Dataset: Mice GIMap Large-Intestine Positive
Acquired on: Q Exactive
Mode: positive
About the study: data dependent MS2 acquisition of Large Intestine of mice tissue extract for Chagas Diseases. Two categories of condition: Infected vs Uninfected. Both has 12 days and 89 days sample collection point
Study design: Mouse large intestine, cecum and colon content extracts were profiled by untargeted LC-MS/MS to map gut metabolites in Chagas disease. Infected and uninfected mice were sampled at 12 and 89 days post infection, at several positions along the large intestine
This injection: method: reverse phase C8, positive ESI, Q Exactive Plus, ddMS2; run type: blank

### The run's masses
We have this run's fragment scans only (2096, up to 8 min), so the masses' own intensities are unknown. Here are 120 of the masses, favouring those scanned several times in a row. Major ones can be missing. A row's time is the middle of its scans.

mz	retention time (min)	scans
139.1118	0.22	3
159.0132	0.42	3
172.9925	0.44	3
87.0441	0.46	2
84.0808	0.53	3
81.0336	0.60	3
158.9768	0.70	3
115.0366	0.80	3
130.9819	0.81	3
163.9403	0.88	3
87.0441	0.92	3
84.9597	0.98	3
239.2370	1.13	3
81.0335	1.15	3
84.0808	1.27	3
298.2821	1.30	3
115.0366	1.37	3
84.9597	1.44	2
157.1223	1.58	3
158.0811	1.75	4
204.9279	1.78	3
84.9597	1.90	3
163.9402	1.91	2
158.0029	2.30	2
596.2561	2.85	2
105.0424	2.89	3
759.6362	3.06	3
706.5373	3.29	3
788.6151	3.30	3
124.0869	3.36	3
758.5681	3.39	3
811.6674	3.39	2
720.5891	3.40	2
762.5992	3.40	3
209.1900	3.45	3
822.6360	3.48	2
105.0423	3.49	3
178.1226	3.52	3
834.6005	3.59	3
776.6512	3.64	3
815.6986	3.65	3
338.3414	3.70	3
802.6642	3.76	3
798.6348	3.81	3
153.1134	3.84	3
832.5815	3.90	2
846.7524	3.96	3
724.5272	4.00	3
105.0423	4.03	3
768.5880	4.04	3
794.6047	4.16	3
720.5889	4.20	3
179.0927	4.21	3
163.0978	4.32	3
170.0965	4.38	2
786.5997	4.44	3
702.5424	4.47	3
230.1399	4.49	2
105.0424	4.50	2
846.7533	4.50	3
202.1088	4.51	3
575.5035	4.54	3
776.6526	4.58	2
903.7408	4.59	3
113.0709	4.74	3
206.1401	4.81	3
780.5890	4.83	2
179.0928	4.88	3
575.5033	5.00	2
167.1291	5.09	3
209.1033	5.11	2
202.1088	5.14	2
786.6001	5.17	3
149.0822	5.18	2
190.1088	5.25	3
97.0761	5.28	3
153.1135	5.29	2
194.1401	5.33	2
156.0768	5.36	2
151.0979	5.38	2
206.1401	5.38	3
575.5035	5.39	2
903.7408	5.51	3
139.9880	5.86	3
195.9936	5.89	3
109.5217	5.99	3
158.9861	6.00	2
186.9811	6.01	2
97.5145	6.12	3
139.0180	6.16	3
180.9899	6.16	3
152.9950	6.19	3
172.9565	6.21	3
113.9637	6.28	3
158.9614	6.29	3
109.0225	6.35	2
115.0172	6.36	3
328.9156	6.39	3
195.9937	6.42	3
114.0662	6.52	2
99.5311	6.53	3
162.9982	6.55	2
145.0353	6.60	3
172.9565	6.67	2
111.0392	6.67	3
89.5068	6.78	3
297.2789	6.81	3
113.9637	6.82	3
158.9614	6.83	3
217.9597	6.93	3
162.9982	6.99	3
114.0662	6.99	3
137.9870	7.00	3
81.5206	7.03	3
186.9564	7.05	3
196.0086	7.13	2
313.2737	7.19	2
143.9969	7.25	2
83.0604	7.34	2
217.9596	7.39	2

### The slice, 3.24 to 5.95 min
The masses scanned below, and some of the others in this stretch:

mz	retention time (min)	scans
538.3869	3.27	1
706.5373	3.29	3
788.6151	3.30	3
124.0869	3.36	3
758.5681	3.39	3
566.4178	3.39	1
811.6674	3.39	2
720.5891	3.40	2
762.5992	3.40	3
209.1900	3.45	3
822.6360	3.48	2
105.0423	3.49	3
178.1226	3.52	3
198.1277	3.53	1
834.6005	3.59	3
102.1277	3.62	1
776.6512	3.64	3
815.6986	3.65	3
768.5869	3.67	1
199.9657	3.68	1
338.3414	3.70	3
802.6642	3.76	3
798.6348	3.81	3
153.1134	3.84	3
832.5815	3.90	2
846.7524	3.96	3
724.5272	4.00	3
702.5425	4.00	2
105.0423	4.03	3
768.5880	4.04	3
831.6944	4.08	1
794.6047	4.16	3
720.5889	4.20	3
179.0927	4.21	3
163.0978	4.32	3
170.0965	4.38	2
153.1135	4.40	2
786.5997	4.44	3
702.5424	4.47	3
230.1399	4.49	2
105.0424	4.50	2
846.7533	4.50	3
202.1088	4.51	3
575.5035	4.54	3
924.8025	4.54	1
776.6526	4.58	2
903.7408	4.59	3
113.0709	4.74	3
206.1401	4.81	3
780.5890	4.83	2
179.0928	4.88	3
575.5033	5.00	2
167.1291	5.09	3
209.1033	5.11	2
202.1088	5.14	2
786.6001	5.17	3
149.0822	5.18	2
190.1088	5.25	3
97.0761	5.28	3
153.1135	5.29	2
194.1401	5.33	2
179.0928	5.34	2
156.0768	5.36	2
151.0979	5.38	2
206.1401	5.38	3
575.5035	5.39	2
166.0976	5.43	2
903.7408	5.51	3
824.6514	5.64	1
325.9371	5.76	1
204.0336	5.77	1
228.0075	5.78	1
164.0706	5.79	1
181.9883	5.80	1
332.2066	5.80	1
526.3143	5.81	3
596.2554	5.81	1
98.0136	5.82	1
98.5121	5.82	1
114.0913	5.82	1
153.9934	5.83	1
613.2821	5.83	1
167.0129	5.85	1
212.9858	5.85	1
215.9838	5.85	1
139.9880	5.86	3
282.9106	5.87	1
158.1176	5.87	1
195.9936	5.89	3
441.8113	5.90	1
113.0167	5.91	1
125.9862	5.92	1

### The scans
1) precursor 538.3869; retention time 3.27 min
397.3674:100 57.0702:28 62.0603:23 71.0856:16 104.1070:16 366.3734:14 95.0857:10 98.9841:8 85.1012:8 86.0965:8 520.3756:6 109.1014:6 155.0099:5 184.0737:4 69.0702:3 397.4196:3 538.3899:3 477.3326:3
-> lysophosphatidylethanolamine; LPE 22:0; C27H56NO7P; [M+H]+.
Peak assignments:
  538.3899 = precursor
  520.3756 = C27H55NO6P+ loss of H2O
  397.3674 = C25H49O3+
  366.3734 = C24H48NO+
  155.0099 = C3H8O5P+
  109.1014 = C8H13+
  98.9841 = H4O4P+
  95.0857 = C7H11+
  85.1012 = C6H13+
  71.0856 = C5H11+
  62.0603 = C2H8NO+
  57.0702 = C4H9+

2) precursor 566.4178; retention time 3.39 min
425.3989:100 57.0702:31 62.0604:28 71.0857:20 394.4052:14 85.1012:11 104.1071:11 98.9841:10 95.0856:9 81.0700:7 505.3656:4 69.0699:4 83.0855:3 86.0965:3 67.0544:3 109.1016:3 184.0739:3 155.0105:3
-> Fragments are those of a lysophosphatidylethanolamine. Mass fits LPE 24:0, C29H60NO7P, as [M+H]+.
Peak assignments:
  505.3656 = C27H54O6P+ loss of C2H7NO
  425.3989 = C27H53O3+
  394.4052 = C26H52NO+
  98.9841 = H4O4P+
  95.0856 = C7H11+
  85.1012 = C6H13+
  81.0700 = C6H9+
  71.0857 = C5H11+
  62.0604 = C2H8NO+
  57.0702 = C4H9+

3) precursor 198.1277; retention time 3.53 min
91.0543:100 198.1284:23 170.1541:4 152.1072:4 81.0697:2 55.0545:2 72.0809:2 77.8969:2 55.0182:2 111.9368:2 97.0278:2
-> Ion formula C14H16N+; adduct and structure open. (p = 1.00). Class: Benzene and substituted derivatives.
Peak assignments:
  198.1284 = precursor
  91.0543 = C7H7+

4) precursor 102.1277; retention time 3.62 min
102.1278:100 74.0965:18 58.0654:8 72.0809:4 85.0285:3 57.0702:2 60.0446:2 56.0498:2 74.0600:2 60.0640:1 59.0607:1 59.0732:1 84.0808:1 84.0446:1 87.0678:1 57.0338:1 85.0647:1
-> Ion formula C6H16N+; adduct and structure open. Possibly formed in the source. (p = 1.00).
Peak assignments:
  102.1278 = precursor
  74.0965 = C4H12N+ loss of C2H4
  72.0809 = C4H10N+ loss of C2H6
  58.0654 = C3H8N+ loss of C3H8
  57.0702 = C4H9+ loss of C2H7N

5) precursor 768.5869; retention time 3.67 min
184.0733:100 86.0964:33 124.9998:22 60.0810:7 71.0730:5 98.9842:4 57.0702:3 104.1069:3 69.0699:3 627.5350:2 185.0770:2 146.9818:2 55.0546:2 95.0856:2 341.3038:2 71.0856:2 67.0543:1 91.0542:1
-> Ion formula C44H83NO7P+; adduct and structure open. (p = 0.96). Class: Glycerophospholipids.
Peak assignments:
  184.0733 = C5H15NO4P+
  124.9998 = C2H6O4P+
  86.0964 = C5H12N+
  60.0810 = C3H10N+

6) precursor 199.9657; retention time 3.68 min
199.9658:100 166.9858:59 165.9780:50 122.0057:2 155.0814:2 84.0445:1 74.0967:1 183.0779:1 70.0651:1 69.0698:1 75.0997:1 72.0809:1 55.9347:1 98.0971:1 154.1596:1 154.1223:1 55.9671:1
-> Ion C7H6NS3+, likely [M+H]+ of C7H5NS3; structure open. (p = 0.97).
Peak assignments:
  199.9658 = precursor
  166.9858 = C7H5NS2+•
  165.9780 = C7H4NS2+ loss of H2S
  122.0057 = C6H4NS+ loss of CH2S2
Structure candidates for C7H5NS3 [M+H]+, most likely first:
  2-(disulfanyl)-1,3-benzothiazole, SSc1nc2ccccc2s1 (38%)
  none of these (62%)

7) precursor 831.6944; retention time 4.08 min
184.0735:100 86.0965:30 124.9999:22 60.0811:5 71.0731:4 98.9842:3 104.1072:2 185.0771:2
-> Ion formula C47H96N2O7P+; adduct and structure open. This ion alone may not settle the call. (p = 0.98).
Peak assignments:
  184.0735 = C5H15NO4P+
  124.9999 = C2H6O4P+
  86.0965 = C5H12N+
  60.0811 = C3H10N+

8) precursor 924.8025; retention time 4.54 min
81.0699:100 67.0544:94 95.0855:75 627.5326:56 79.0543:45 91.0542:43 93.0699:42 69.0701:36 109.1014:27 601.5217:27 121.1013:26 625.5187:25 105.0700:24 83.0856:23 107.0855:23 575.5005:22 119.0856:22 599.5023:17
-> Level 3: TG 56:6 | C59H102O6 | [M+NH4]+.
Peak assignments:
  627.5326 = C41H71O4+
  625.5187 = C41H69O4+
  601.5217 = C39H69O4+
  599.5023 = C39H67O4+
  121.1013 = C9H13+
  119.0856 = C9H11+
  109.1014 = C8H13+
  107.0855 = C8H11+
  105.0700 = C8H9+
  95.0855 = C7H11+
  93.0699 = C7H9+
  91.0542 = C7H7+
  83.0856 = C6H11+
  81.0699 = C6H9+
  79.0543 = C6H7+
  69.0701 = C5H9+
  67.0544 = C5H7+

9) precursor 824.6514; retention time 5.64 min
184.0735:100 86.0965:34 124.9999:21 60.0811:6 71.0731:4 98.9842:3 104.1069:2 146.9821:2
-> Ion C48H91NO7P+, likely [M+H]+ of C48H90NO7P; structure open. (p = 0.95). Class: Glycerophospholipids.
Peak assignments:
  184.0735 = C5H15NO4P+
  124.9999 = C2H6O4P+
  86.0965 = C5H12N+
  60.0811 = C3H10N+

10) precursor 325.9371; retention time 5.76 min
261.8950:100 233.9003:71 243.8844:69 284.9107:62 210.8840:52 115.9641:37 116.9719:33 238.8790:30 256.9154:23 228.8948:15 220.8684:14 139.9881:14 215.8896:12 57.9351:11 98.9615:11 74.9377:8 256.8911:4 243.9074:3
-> Reads as inorganic or metal-containing ion. (p = 0.80)

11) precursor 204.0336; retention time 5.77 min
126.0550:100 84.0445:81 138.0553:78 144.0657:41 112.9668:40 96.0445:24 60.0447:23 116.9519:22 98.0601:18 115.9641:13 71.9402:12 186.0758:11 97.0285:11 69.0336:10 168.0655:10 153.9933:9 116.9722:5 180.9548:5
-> Low-mass fragments fit 144.0657 C6H10NO3+, 138.0553 C7H8NO2+, 126.0550 C6H8NO2+, 98.0601 C5H8NO+, 97.0285 C5H5O2+, 96.0445 C5H6NO+, 84.0445 C4H6NO+, 69.0336 C4H5O+, 60.0447 C2H6NO+. Commonly read as 84.0445 (glutamate or glutamine fragment), though other structures fit.

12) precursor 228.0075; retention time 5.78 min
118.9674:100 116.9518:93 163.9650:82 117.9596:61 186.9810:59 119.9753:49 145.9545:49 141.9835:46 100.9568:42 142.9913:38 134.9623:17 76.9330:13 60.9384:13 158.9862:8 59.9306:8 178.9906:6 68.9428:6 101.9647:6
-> Reads as inorganic or metal-containing ion. (p = 0.80)

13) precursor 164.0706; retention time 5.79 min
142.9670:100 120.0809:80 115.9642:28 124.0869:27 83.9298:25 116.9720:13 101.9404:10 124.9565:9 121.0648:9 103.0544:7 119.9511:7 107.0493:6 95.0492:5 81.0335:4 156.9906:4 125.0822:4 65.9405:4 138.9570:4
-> Ion C9H10NO2+, likely [M+H]+ of C9H9NO2; structure open. Some main peaks are unassigned, so the spectrum may be mixed.

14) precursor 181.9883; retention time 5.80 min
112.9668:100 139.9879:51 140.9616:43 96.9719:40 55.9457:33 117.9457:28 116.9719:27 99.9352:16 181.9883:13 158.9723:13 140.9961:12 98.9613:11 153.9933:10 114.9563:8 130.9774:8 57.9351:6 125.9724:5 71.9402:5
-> Reads as inorganic or metal-containing ion. (p = 0.80)

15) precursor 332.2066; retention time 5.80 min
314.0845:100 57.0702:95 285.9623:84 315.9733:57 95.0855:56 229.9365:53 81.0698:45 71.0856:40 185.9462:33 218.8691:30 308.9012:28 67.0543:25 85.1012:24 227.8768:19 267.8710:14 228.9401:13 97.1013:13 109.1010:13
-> Tentative composition C16H30NO6+.

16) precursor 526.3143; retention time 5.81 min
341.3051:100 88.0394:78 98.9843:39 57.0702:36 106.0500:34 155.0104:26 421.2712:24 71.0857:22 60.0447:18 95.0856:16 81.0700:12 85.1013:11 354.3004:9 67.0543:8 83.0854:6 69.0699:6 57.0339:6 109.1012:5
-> A weak lead: LPS 18:0, C24H48NO9P, [M+H]+. (p = 0.70).
Peak assignments:
  421.2712 = C21H42O6P+
  354.3004 = C21H40NO3+
  341.3051 = C21H41O3+
  155.0104 = C3H8O5P+
  109.1012 = C8H13+
  106.0500 = C3H8NO3+
  98.9843 = H4O4P+
  95.0856 = C7H11+
  88.0394 = C3H6NO2+
  85.1013 = C6H13+
  83.0854 = C6H11+
  81.0700 = C6H9+
  71.0857 = C5H11+
  69.0699 = C5H9+
  67.0543 = C5H7+
  60.0447 = C2H6NO+
  57.0702 = C4H9+
  57.0339 = C3H5O+

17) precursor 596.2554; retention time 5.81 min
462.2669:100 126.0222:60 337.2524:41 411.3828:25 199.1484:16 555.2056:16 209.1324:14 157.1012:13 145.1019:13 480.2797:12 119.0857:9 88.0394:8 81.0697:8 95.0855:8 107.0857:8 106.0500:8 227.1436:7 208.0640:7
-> Tentative composition C26H46NO10S2+. (p = 0.82). Class: Steroids and steroid derivatives.
Peak assignments:
  337.2524 = C24H33O+
  227.1436 = C16H19O+
  209.1324 = C16H17+
  208.0640 = C7H14NO4S+
  199.1484 = C15H19+
  157.1012 = C12H13+
  145.1019 = C11H13+
  126.0222 = C2H8NO3S+
  119.0857 = C9H11+
  107.0857 = C8H11+
  106.0500 = C3H8NO3+
  95.0855 = C7H11+
  88.0394 = C3H6NO2+
  81.0697 = C6H9+

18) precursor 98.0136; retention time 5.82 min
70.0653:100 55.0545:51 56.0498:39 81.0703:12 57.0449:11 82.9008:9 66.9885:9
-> Reads as inorganic or metal-containing ion. A better scan would help confirm this. (p = 0.78)

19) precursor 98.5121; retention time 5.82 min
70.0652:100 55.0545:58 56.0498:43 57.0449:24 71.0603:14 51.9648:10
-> No confident match or formula.

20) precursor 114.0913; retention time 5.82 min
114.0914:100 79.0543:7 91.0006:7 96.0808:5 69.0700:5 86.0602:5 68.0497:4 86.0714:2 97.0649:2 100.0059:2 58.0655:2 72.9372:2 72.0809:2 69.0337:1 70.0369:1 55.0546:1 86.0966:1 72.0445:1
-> [M+H]+ of C6H11NO; a weak lead is Caprolactam, OC1=NCCCCC1 or something close to it. (p = 0.65).
Peak assignments:
  114.0914 = precursor
  97.0649 = C6H9O+ loss of NH3
  96.0808 = C6H10N+ loss of H2O
  86.0966 = C5H12N+ loss of CO
  86.0602 = C4H8NO+ loss of C2H4
  79.0543 = C6H7+ loss of H2O + NH3
  72.0809 = C4H10N+ loss of C2H2O
  72.0445 = C3H6NO+ loss of C3H6
  69.0700 = C5H9+ loss of CH3NO
  69.0337 = C4H5O+ loss of C2H7N
  68.0497 = C4H6N+ loss of C2H6O
  58.0655 = C3H8N+ loss of C3H4O
  55.0546 = C4H7+ loss of C2H5NO
Structure candidates for C6H11NO [M+H]+, most likely first:
  Caprolactam, OC1=NCCCCC1 (33%)
  none of these (67%)

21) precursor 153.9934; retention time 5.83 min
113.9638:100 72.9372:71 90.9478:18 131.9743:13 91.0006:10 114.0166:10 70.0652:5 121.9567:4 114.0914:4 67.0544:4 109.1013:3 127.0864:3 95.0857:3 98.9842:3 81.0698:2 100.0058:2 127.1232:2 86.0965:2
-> Reads as iron adduct ion (FeC3H6N4+). (p = 0.88)

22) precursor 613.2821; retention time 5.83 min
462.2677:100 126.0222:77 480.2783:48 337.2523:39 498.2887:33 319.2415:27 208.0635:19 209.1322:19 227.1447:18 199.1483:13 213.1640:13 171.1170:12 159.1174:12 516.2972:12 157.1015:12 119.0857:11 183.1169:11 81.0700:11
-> Ion formula C26H49N2O10S2+; adduct and structure open. (p = 0.97).
Peak assignments:
  213.1640 = C16H21+
  208.0635 = C7H14NO4S+
  199.1483 = C15H19+
  183.1169 = C14H15+
  171.1170 = C13H15+
  159.1174 = C12H15+
  157.1015 = C12H13+
  126.0222 = C2H8NO3S+
  119.0857 = C9H11+
  81.0700 = C6H9+

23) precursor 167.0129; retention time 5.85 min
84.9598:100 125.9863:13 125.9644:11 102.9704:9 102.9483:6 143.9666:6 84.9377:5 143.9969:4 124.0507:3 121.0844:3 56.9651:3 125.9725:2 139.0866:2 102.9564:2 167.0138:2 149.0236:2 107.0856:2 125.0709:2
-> Reads as inorganic or metal-containing ion. (p = 0.80)

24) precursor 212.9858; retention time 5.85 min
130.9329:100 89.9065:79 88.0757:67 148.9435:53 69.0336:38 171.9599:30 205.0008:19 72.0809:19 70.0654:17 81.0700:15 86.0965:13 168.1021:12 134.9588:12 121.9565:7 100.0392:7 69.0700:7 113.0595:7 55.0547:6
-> Unassigned.

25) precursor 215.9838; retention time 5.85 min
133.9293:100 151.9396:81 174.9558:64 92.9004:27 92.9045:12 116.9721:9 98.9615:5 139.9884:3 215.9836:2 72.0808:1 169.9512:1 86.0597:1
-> Reads as inorganic or metal-containing ion. (p = 0.80)

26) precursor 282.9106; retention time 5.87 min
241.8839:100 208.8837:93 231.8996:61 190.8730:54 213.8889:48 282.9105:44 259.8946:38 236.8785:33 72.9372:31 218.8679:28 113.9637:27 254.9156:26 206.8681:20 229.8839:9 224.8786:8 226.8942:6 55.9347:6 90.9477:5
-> Reads as inorganic or metal-containing ion. (p = 0.80)

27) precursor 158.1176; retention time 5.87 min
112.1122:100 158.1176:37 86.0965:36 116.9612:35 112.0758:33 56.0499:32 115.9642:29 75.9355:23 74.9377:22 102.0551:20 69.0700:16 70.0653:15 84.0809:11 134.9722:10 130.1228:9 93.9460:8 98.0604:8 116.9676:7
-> Ion C8H16NO2+, likely [M+H]+ of C8H15NO2; structure open. (p = 0.82).
Peak assignments:
  158.1176 = precursor
  130.1228 = C7H16NO+ loss of CO
  112.1122 = C7H14N+ loss of CH2O2
  112.0758 = C6H10NO+ loss of C2H6O
  102.0551 = C4H8NO2+ loss of C4H8
  98.0604 = C5H8NO+ loss of C3H8O
  86.0965 = C5H12N+ loss of C3H4O2
  84.0809 = C5H10N+ loss of C3H6O2
  70.0653 = C4H8N+ loss of C4H8O2
  69.0700 = C5H9+ loss of C3H7NO2
  56.0499 = C3H6N+
Structure candidates for C8H15NO2 [M+H]+, most likely first:
  2-(ethenylamino)-4-methylpentanoic acid, C=CNC(CC(C)C)C(=O)O (12%)
  2-methyl-4-(2-methylpropyl)-1,3-oxazolidin-5-one, CC(C)CC1NC(C)OC1=O (4%)
  none of these (84%)

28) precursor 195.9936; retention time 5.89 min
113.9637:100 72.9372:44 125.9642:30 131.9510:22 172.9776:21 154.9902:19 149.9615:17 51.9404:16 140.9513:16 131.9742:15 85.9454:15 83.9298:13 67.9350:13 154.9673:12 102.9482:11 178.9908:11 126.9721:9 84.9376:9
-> Reads as inorganic or metal-containing ion. (p = 0.80)

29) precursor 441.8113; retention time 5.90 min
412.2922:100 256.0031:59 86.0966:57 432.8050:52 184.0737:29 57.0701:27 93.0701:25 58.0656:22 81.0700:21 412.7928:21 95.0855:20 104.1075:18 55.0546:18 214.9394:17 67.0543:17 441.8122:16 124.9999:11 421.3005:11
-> Low-mass fragments fit 104.1075 C5H14NO+, 95.0855 C7H11+, 93.0701 C7H9+, 86.0966 C5H12N+, 81.0700 C6H9+, 67.0543 C5H7+, 58.0656 C3H8N+, 57.0701 C4H9+, 55.0546 C4H7+. Commonly read as 104.1075 (choline), though other structures fit.

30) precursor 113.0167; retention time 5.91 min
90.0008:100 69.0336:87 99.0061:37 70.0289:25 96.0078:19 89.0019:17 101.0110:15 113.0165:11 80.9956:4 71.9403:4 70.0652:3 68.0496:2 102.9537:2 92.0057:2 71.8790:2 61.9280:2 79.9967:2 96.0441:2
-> No annotation.

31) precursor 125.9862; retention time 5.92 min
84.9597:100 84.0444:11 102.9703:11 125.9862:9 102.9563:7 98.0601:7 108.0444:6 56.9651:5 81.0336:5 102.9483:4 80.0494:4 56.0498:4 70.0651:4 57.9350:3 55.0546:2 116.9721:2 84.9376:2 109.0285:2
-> Reads as calcium adduct ion (CaC3H4NO2+). (p = 0.65)

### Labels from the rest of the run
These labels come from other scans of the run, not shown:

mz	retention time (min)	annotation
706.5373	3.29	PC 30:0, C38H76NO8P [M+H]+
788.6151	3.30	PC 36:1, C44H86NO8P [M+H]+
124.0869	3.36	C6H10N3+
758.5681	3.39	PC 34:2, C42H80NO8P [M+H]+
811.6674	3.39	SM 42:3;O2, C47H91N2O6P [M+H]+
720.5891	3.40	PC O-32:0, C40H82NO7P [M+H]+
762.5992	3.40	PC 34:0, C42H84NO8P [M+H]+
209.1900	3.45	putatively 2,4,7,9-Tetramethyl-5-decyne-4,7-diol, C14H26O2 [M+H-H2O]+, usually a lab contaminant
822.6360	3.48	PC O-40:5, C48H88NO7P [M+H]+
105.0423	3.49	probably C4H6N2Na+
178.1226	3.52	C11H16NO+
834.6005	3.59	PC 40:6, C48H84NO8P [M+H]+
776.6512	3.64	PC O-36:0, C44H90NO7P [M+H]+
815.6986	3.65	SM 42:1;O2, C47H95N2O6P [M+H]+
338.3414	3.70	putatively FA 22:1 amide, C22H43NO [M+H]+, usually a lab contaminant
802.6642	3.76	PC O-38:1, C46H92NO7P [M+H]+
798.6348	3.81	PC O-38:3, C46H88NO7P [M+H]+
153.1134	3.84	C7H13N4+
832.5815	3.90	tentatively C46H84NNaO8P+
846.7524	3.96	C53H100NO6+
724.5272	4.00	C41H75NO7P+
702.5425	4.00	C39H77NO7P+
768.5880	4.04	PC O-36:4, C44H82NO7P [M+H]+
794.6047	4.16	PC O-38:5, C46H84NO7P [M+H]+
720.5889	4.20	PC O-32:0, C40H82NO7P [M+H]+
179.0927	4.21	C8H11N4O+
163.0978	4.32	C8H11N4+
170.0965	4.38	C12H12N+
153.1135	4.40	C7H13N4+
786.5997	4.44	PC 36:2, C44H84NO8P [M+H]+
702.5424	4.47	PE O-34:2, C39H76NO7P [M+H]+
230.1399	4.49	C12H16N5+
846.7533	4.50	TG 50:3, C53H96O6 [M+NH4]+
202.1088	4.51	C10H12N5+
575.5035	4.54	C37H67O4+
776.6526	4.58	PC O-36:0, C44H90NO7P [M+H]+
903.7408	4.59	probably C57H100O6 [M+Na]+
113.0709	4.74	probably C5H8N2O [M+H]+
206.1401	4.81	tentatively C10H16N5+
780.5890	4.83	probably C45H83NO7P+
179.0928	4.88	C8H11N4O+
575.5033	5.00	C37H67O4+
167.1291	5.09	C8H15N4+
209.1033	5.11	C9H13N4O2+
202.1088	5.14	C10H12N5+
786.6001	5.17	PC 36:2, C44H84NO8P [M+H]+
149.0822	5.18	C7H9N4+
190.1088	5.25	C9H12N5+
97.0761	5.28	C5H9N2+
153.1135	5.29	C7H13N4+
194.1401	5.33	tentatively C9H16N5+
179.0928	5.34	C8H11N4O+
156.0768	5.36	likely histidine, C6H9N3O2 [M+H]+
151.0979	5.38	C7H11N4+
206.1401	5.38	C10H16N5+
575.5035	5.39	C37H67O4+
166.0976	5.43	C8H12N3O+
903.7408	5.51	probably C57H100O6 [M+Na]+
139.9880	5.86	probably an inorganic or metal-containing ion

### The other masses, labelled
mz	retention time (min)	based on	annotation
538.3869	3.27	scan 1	LPE 22:0, C27H56NO7P [M+H]+
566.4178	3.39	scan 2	LPE 24:0, C29H60NO7P [M+H]+
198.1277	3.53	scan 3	C14H16N+
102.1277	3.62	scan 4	C6H16N+
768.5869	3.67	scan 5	C44H83NO7P+
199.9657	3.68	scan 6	probably C7H5NS3 [M+H]+
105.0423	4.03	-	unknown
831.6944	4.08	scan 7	probably C47H96N2O7P+
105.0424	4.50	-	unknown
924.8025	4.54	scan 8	TG 56:6, C59H102O6 [M+NH4]+
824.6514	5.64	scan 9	probably C48H90NO7P [M+H]+
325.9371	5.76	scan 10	probably an inorganic or metal-containing ion
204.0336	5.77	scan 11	unknown
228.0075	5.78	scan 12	probably an inorganic or metal-containing ion
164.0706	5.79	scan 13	probably C9H9NO2 [M+H]+ (the spectrum may be mixed)
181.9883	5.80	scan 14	probably an inorganic or metal-containing ion
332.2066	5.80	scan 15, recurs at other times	tentatively C16H30NO6+ (perhaps background, or a peak's tail)
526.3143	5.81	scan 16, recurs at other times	tentatively LPS 18:0, C24H48NO9P [M+H]+ (perhaps background, or a peak's tail)
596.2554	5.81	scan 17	tentatively C26H46NO10S2+
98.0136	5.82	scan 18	probably an inorganic or metal-containing ion
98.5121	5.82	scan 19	unknown
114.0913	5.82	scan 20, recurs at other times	tentatively Caprolactam or an isomer, C6H11NO [M+H]+, usually a lab contaminant (perhaps background, or a peak's tail)
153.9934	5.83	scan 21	probably an iron adduct ion
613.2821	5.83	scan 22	C26H49N2O10S2+
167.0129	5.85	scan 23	probably an inorganic or metal-containing ion
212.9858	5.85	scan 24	unknown
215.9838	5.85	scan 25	probably an inorganic or metal-containing ion
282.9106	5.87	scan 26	probably an inorganic or metal-containing ion
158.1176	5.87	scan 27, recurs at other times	probably C8H15NO2 [M+H]+ (perhaps background, or a peak's tail)
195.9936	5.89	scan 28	probably an inorganic or metal-containing ion
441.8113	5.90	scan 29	unknown
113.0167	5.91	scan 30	unknown
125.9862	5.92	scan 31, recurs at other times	probably a calcium adduct ion (perhaps background, or a peak's tail)